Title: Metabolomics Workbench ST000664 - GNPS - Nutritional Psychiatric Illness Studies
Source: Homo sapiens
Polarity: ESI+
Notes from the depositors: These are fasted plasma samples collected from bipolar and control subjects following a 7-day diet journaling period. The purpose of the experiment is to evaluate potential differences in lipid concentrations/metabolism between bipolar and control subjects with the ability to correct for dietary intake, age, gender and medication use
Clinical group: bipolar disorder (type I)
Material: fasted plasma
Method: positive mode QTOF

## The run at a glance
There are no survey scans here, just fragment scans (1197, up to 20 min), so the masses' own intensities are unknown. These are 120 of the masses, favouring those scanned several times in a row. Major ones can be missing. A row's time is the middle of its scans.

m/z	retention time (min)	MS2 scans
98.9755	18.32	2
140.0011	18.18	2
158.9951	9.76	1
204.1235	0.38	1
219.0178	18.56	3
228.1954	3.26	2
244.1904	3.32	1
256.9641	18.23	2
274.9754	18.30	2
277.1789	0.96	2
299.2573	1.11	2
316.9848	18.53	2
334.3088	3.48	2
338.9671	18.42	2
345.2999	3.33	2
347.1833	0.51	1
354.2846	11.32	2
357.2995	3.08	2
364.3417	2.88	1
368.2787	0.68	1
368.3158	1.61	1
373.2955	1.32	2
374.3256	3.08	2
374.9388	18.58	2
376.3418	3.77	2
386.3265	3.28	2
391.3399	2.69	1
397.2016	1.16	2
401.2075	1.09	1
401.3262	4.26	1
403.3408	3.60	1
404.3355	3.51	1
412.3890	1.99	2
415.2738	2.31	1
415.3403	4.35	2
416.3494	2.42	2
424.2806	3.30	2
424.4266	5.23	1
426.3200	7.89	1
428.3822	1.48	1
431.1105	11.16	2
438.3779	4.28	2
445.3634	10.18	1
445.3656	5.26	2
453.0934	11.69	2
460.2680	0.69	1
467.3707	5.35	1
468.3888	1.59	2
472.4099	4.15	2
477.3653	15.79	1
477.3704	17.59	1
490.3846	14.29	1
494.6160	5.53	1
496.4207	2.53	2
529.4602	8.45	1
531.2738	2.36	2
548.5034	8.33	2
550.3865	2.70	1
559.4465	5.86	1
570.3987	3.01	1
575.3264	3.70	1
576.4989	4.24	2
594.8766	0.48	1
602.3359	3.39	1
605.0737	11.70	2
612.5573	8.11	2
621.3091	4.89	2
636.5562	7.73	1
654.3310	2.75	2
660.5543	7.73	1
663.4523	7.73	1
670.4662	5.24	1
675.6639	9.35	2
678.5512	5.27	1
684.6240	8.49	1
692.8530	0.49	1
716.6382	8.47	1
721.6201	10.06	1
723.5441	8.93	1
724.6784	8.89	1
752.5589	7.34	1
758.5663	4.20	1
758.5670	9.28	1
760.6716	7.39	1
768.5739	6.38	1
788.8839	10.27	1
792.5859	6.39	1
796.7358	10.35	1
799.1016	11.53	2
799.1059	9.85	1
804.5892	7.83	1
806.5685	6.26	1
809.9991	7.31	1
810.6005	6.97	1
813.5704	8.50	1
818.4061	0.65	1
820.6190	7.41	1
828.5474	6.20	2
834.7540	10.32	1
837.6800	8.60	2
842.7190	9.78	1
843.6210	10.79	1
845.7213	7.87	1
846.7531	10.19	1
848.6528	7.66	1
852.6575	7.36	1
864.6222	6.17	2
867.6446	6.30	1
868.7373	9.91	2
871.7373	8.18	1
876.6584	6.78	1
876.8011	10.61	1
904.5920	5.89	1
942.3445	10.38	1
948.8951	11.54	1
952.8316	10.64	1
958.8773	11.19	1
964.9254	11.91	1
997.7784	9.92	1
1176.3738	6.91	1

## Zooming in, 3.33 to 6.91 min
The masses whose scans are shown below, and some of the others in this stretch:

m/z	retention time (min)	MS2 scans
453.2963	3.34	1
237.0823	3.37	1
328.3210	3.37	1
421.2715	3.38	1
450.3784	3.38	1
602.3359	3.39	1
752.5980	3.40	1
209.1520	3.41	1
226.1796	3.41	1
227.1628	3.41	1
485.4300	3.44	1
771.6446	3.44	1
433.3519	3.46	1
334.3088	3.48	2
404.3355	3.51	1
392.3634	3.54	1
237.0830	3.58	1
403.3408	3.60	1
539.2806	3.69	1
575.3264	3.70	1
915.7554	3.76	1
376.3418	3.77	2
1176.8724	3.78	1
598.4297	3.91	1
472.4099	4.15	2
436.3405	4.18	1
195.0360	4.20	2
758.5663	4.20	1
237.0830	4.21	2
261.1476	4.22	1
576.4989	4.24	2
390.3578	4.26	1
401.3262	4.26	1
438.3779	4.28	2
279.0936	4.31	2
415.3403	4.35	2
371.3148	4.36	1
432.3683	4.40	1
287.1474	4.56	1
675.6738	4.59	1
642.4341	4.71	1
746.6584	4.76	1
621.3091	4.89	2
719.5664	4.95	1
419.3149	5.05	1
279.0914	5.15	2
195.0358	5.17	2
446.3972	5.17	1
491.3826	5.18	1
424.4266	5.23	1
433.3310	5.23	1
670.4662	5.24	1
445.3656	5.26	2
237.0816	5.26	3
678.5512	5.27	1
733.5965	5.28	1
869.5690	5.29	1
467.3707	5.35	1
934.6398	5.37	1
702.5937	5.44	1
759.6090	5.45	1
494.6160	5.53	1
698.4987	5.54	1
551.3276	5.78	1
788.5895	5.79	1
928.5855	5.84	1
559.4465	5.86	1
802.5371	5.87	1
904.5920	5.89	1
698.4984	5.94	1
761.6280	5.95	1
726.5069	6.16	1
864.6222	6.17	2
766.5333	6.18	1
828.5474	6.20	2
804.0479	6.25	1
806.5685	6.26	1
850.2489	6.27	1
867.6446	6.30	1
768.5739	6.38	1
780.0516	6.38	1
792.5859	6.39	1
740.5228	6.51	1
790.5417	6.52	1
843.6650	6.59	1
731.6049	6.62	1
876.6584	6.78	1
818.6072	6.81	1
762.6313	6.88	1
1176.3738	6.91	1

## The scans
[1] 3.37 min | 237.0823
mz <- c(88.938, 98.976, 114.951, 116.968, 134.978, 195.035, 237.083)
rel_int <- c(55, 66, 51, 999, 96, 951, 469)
Likely inorganic or metal-containing ion. Confidence 0.93.

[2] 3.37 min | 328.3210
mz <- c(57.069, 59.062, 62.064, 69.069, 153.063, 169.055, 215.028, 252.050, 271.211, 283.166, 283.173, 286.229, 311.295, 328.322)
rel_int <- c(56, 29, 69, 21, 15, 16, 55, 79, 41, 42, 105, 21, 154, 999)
The ion is C20H42NO2+.

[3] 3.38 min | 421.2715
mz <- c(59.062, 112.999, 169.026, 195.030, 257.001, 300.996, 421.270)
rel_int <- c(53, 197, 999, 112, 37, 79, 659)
Tentative formulas, best first: C21H42O6P+, score 0.37.

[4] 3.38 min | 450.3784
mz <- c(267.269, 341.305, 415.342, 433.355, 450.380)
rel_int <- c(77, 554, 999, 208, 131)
[M+NH4]+ of C24H48O6; a weak lead is 3-(2,3-Dihydroxypropoxy)-2-hydroxypropyl stearate, CCCCCCCCCCCCCCCCCC(=O)OCC(O)COCC(O)CO or something close to it. Confidence 0.65.
Assigned peaks: 341.305 C21H41O3+; 415.342 C24H47O5+ loss of H2O + NH3; 433.355 C24H49O6+ loss of NH3; 450.380 precursor

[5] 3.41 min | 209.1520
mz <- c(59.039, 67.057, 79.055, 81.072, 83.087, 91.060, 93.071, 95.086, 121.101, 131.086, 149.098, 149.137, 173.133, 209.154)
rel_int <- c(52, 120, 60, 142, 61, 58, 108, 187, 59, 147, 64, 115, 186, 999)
The ion is C13H21O2+. This scan alone may not settle the call.

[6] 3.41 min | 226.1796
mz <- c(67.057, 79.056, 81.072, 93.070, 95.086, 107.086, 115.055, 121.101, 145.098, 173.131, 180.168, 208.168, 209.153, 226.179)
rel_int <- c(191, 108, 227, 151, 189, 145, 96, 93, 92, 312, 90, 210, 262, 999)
The ion is C13H24NO2+.

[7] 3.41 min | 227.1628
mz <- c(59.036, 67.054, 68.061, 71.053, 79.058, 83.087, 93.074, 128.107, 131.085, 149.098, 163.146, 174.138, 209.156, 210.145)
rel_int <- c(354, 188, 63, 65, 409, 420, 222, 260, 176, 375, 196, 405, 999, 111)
Mass differences fit CH2O2 + H2O to 163.146.

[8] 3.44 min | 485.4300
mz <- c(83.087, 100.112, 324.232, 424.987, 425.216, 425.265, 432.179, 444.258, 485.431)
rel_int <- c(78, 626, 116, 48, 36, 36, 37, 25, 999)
Fragments with one fitting formula: 100.112 C6H14N+. Tentative formulas, best first: C28H57N2O4+, score 0.15.

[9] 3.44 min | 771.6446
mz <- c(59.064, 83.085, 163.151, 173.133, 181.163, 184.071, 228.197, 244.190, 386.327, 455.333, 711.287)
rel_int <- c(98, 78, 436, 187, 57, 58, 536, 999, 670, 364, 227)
The ion at 386.327 would be the monomer if this is a proton-bound dimer. Fragments with one fitting formula: 173.133 C13H17+, 83.085 C6H11+.

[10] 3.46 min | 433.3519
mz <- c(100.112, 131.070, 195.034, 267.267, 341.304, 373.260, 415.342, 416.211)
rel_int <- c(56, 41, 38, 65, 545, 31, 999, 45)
Comes out with scan 4, and together they fit one molecule, C24H48O6, as [M+NH4]+ there and [M+H]+ here. [M+H]+ of C24H48O6; a weak lead is 3-(2,3-Dihydroxypropoxy)-2-hydroxypropyl stearate, CCCCCCCCCCCCCCCCCC(=O)OCC(O)COCC(O)CO or something close to it. Confidence 0.63.
Assigned peaks: 131.070 C6H11O3+; 267.267 C18H35O+; 341.304 C21H41O3+ loss of C3H8O3; 415.342 C24H47O5+ loss of H2O

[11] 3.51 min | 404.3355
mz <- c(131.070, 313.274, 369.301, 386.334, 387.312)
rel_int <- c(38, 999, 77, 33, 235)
Best ion formula, uncertain: C22H46NO5+.
Assigned peaks: 313.274 C19H37O3+ loss of C3H9NO2; 369.301 C22H41O4+ loss of H2O + NH3; 387.312 C22H43O5+ loss of NH3

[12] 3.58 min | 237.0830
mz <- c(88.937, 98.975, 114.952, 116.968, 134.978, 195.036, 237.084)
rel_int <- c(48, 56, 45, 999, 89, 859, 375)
Likely inorganic or metal-containing ion. Confidence 0.93.

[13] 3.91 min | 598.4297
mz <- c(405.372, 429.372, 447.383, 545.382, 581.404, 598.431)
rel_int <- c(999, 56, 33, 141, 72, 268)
Likely formula C33H56O8 ([M+NH4]+, ion C33H60NO8+). Confidence 0.95.
Chance of each structure for C33H56O8 [M+NH4]+: CCCCCCCCCCCCCCCCCCCCCc1cc(O)cc(OC2OC(C(=O)O)C(O)C(O)C2O)c1 (in silico) (21%); other (79%)
Assigned peaks: 405.372 C27H49O2+; 429.372 C29H49O2+; 545.382 C33H53O6+ loss of 2 H2O + NH3; 581.404 C33H57O8+ loss of NH3; 598.431 precursor

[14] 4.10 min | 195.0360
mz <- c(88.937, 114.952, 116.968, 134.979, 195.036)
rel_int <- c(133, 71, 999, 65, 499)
Likely inorganic or metal-containing ion. Confidence 0.80.

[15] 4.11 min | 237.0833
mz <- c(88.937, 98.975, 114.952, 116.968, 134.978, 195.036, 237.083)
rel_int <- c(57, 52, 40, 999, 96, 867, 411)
Likely inorganic or metal-containing ion. Confidence 0.93.

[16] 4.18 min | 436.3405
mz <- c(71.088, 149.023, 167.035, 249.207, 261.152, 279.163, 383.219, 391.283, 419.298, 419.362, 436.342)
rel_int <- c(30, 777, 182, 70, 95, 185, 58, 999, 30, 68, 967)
Likely formula C26H42O4 ([M+NH4]+, ion C26H46NO4+). Confidence 0.94. Class: Benzene and substituted derivatives.
Assigned peaks: 149.023 C8H5O3+; 167.035 C8H7O4+; 249.207 C13H29O4+; 391.283 C24H39O4+ loss of C2H7N; 436.342 precursor

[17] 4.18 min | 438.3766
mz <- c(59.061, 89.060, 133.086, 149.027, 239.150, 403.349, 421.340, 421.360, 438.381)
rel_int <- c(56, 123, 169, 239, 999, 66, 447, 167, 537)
Likely formula C23H48O6 ([M+NH4]+, ion C23H52NO6+). This scan alone may not settle the call. Confidence 0.79.
Chance of each structure for C23H48O6 [M+NH4]+: 2-[2-[2-[2-(2-tridecoxyethoxy)ethoxy]ethoxy]ethoxy]ethanol, CCCCCCCCCCCCCOCCOCCOCCOCCOCCO (18%); other (82%)
Assigned peaks: 239.150 C10H23O6+; 438.381 precursor

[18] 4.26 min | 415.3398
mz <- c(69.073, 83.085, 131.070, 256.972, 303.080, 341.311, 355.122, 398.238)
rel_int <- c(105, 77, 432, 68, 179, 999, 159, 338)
The ion is C24H47O5+. This scan alone may not settle the call.

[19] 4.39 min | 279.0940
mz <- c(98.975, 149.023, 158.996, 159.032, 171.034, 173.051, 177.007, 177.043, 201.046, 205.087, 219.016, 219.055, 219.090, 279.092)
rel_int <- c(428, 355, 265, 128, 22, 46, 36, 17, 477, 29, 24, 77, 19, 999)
Triphenylphosphine oxide, O=P(c1ccccc1)(c1ccccc1)c1ccccc1 or a close isomer (C18H15OP, [M+H]+).

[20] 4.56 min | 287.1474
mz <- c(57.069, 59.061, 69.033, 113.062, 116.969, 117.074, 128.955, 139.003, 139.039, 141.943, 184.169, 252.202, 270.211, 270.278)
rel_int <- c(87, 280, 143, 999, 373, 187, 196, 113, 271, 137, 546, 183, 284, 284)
Best ion formula, uncertain: C14H23O6+.

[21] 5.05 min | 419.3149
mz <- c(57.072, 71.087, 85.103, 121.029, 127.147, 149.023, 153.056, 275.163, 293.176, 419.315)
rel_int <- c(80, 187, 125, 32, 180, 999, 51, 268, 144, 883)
[M+H]+ of C26H42O4; a weak lead is Diisononyl phthalate, CC(C)CCCCCCOC(=O)c1ccccc1C(=O)OCCCCCCC(C)C or something close to it. Confidence 0.60.
Assigned peaks: 127.147 C9H19+; 149.023 C8H5O3+; 275.163 C17H23O3+; 293.176 C17H25O4+; 419.315 precursor

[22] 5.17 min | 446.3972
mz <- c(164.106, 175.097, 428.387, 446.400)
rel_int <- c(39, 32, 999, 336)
Best ion formula, uncertain: C29H52NO2+. Confidence 0.73.
Chance of each structure for C29H51NO2 [M+H]+: Cc1c(C)c2c(c(C)c1NO)CCC(C)(CCCC(C)CCCC(C)CCCC(C)C)O2 (10%); Cc1c(N)c(C)c2c(c1CO)OC(C)(CCCC(C)CCCC(C)CCCC(C)C)CC2 (in silico) (4%); other (86%)
Assigned peaks: 428.387 C29H50NO+ loss of H2O; 446.400 precursor

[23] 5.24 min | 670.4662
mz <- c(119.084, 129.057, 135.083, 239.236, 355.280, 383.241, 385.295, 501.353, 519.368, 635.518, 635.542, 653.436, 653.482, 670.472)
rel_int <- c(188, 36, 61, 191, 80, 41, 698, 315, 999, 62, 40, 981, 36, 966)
Best ion formula, uncertain: C40H64NO7+. Confidence 0.62.
Assigned peaks: 239.236 C16H31O+; 383.241 C21H35O6+; 385.295 C22H41O5+; 519.368 C31H51O6+; 653.436 C40H61O7+ loss of NH3; 670.472 precursor

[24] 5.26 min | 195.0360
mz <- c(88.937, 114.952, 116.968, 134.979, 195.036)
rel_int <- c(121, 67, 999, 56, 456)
Likely inorganic or metal-containing ion. Confidence 0.80.

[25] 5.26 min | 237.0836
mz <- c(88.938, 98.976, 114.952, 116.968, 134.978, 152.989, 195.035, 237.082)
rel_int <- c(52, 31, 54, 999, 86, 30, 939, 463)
Likely inorganic or metal-containing ion. Confidence 0.93.

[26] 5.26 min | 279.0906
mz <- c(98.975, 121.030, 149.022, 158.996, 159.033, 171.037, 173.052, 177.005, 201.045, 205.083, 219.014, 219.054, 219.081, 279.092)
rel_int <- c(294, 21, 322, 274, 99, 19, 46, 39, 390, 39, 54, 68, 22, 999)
Triphenylphosphine oxide, O=P(c1ccccc1)(c1ccccc1)c1ccccc1 or a close isomer (C18H15OP, [M+H]+).

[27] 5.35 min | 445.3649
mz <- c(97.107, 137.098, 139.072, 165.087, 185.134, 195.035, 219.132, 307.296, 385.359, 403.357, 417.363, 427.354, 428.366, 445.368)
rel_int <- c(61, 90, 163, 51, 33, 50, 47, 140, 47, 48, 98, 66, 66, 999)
Best ion formula, uncertain: C29H49O3+. This scan alone may not settle the call.

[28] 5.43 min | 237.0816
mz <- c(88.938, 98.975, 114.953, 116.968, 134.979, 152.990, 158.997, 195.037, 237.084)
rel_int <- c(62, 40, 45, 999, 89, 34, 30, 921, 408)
Likely inorganic or metal-containing ion. Confidence 0.93.

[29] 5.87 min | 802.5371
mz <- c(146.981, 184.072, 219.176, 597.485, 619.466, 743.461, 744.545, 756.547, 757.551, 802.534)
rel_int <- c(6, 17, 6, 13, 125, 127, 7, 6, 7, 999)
Likely the lipid PC 36:5 (C44H78NO8P, [M+Na]+). Confidence 0.86.
Assigned peaks: 146.981 C2H5NaO4P+; 743.461 C41H69NaO8P+ loss of C3H9N; 802.534 precursor

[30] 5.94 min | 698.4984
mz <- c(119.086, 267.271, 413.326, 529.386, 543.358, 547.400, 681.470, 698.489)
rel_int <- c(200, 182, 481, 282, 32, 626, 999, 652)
Mass differences fit NH3 to 681.470. Tentative formulas, best first: C42H68NO7+, score 0.73. Assuming C42H68NO7+: peaks explained: 681.470 C42H65O7+, 547.400 C33H55O6+, 529.386 C33H53O5+, 413.326 C24H45O5+, 119.086 C9H11+.

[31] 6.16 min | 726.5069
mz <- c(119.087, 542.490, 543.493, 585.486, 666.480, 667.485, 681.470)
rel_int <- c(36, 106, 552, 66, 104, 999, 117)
Best ion formula, uncertain: C38H74NNaO8P+.

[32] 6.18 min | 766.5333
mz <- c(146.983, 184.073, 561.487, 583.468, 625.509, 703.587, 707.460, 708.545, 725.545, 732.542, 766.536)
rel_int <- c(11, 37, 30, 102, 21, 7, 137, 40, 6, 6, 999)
The ion is C41H78NNaO8P+. Confidence 0.98.
Assigned peaks: 146.983 C2H5NaO4P+; 707.460 C38H69NaO8P+ loss of C3H9N; 766.536 precursor

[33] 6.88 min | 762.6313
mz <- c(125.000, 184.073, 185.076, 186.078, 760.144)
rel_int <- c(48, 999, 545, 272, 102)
[M+H]+ of PC O-35:0, C43H88NO7P (rule-based lipid annotation). Only the total of carbons and double bonds is known.
Assigned peaks: 125.000 C2H6O4P+; 184.073 C5H15NO4P+

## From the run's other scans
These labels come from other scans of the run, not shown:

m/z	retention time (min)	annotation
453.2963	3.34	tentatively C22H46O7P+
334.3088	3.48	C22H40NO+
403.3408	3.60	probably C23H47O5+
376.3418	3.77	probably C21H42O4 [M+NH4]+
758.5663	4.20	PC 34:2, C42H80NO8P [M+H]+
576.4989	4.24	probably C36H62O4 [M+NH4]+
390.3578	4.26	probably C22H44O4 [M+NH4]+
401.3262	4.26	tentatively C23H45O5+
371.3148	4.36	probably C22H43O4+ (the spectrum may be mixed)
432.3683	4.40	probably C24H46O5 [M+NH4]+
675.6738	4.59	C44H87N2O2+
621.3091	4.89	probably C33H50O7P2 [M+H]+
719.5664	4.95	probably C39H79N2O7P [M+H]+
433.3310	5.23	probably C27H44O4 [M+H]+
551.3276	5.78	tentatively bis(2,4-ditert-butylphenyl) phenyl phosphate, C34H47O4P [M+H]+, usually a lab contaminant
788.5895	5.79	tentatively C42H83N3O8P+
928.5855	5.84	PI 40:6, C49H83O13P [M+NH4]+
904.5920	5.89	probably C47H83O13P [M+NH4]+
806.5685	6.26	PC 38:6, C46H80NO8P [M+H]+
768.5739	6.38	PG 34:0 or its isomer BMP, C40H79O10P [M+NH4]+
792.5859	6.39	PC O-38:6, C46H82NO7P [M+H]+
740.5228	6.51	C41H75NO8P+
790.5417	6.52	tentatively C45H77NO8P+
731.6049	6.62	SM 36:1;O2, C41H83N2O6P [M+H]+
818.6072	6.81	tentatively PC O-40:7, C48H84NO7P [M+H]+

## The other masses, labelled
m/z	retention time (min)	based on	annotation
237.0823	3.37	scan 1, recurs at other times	probably an inorganic or metal-containing ion (perhaps background, or a peak's tail)
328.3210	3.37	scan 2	probably C20H42NO2+
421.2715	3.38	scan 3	not assigned
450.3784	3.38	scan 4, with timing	probably [M+NH4]+ of the molecule that gives 433.3519 (C24H48O6), usually a lab contaminant
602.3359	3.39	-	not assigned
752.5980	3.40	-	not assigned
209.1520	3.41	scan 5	probably C13H21O2+
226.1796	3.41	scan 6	probably C13H24NO2+
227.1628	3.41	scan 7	not assigned
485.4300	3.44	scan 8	not assigned
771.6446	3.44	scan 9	not assigned
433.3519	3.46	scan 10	tentatively 3-(2,3-Dihydroxypropoxy)-2-hydroxypropyl stearate or an isomer, C24H48O6 [M+H]+, usually a lab contaminant
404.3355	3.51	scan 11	tentatively C22H46NO5+
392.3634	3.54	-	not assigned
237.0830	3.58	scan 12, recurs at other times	probably an inorganic or metal-containing ion (perhaps background, or a peak's tail)
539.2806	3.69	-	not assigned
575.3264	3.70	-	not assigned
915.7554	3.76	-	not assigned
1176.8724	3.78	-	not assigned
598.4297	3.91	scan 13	probably C33H56O8 [M+NH4]+
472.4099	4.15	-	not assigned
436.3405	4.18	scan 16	probably C26H42O4 [M+NH4]+
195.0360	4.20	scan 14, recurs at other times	probably an inorganic or metal-containing ion (perhaps background, or a peak's tail)
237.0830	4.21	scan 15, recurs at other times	probably an inorganic or metal-containing ion (perhaps background, or a peak's tail)
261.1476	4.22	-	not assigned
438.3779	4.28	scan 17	probably C23H48O6 [M+NH4]+
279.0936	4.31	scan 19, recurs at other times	likely Triphenylphosphine oxide or an isomer, C18H15OP [M+H]+, usually a lab contaminant (perhaps background, or a peak's tail)
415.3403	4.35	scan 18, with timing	probably [M+H]+ of the molecule that gives 432.3683 (C24H46O5)
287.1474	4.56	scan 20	tentatively C14H23O6+
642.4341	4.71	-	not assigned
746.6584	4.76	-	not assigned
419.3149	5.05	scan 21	tentatively Diisononyl phthalate or an isomer, C26H42O4 [M+H]+, usually a lab contaminant
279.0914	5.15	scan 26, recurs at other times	likely Triphenylphosphine oxide or an isomer, C18H15OP [M+H]+, usually a lab contaminant (perhaps background, or a peak's tail)
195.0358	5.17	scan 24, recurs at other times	probably an inorganic or metal-containing ion (perhaps background, or a peak's tail)
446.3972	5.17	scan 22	tentatively C29H52NO2+
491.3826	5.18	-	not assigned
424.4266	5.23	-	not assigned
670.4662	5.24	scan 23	tentatively C40H64NO7+
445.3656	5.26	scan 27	tentatively C29H49O3+
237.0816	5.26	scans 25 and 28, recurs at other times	probably an inorganic or metal-containing ion (perhaps background, or a peak's tail)
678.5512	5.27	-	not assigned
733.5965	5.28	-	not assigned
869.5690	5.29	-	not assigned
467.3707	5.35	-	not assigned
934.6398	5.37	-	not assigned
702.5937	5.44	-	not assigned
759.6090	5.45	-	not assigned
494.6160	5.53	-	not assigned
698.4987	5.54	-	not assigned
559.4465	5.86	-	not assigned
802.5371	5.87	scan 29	likely PC 36:5, C44H78NO8P [M+Na]+
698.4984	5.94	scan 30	not assigned
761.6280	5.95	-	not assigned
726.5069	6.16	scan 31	tentatively C38H74NNaO8P+
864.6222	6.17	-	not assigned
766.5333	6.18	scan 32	C41H78NNaO8P+
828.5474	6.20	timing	probably [M+Na]+ of the molecule that gives 806.5685 (PC 38:6)
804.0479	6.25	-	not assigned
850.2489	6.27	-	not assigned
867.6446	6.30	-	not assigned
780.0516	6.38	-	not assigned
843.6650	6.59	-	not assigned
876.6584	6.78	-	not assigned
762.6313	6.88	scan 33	PC O-35:0, C43H88NO7P [M+H]+
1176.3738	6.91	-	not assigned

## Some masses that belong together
- At 3.46 min, 2 masses probably come from one molecule, tentatively 3-(2,3-Dihydroxypropoxy)-2-hydroxypropyl stearate or an isomer (C24H48O6), usually a lab contaminant: 433.3519 [M+H]+ and 450.3784 [M+NH4]+.
- At 4.40 min, 2 masses probably come from one molecule, C24H46O5: 432.3683 [M+NH4]+ and 415.3403 [M+H]+.
- At 6.26 min, 2 masses probably come from one molecule, PC 38:6 (C46H80NO8P): 806.5685 [M+H]+ and 828.5474 [M+Na]+.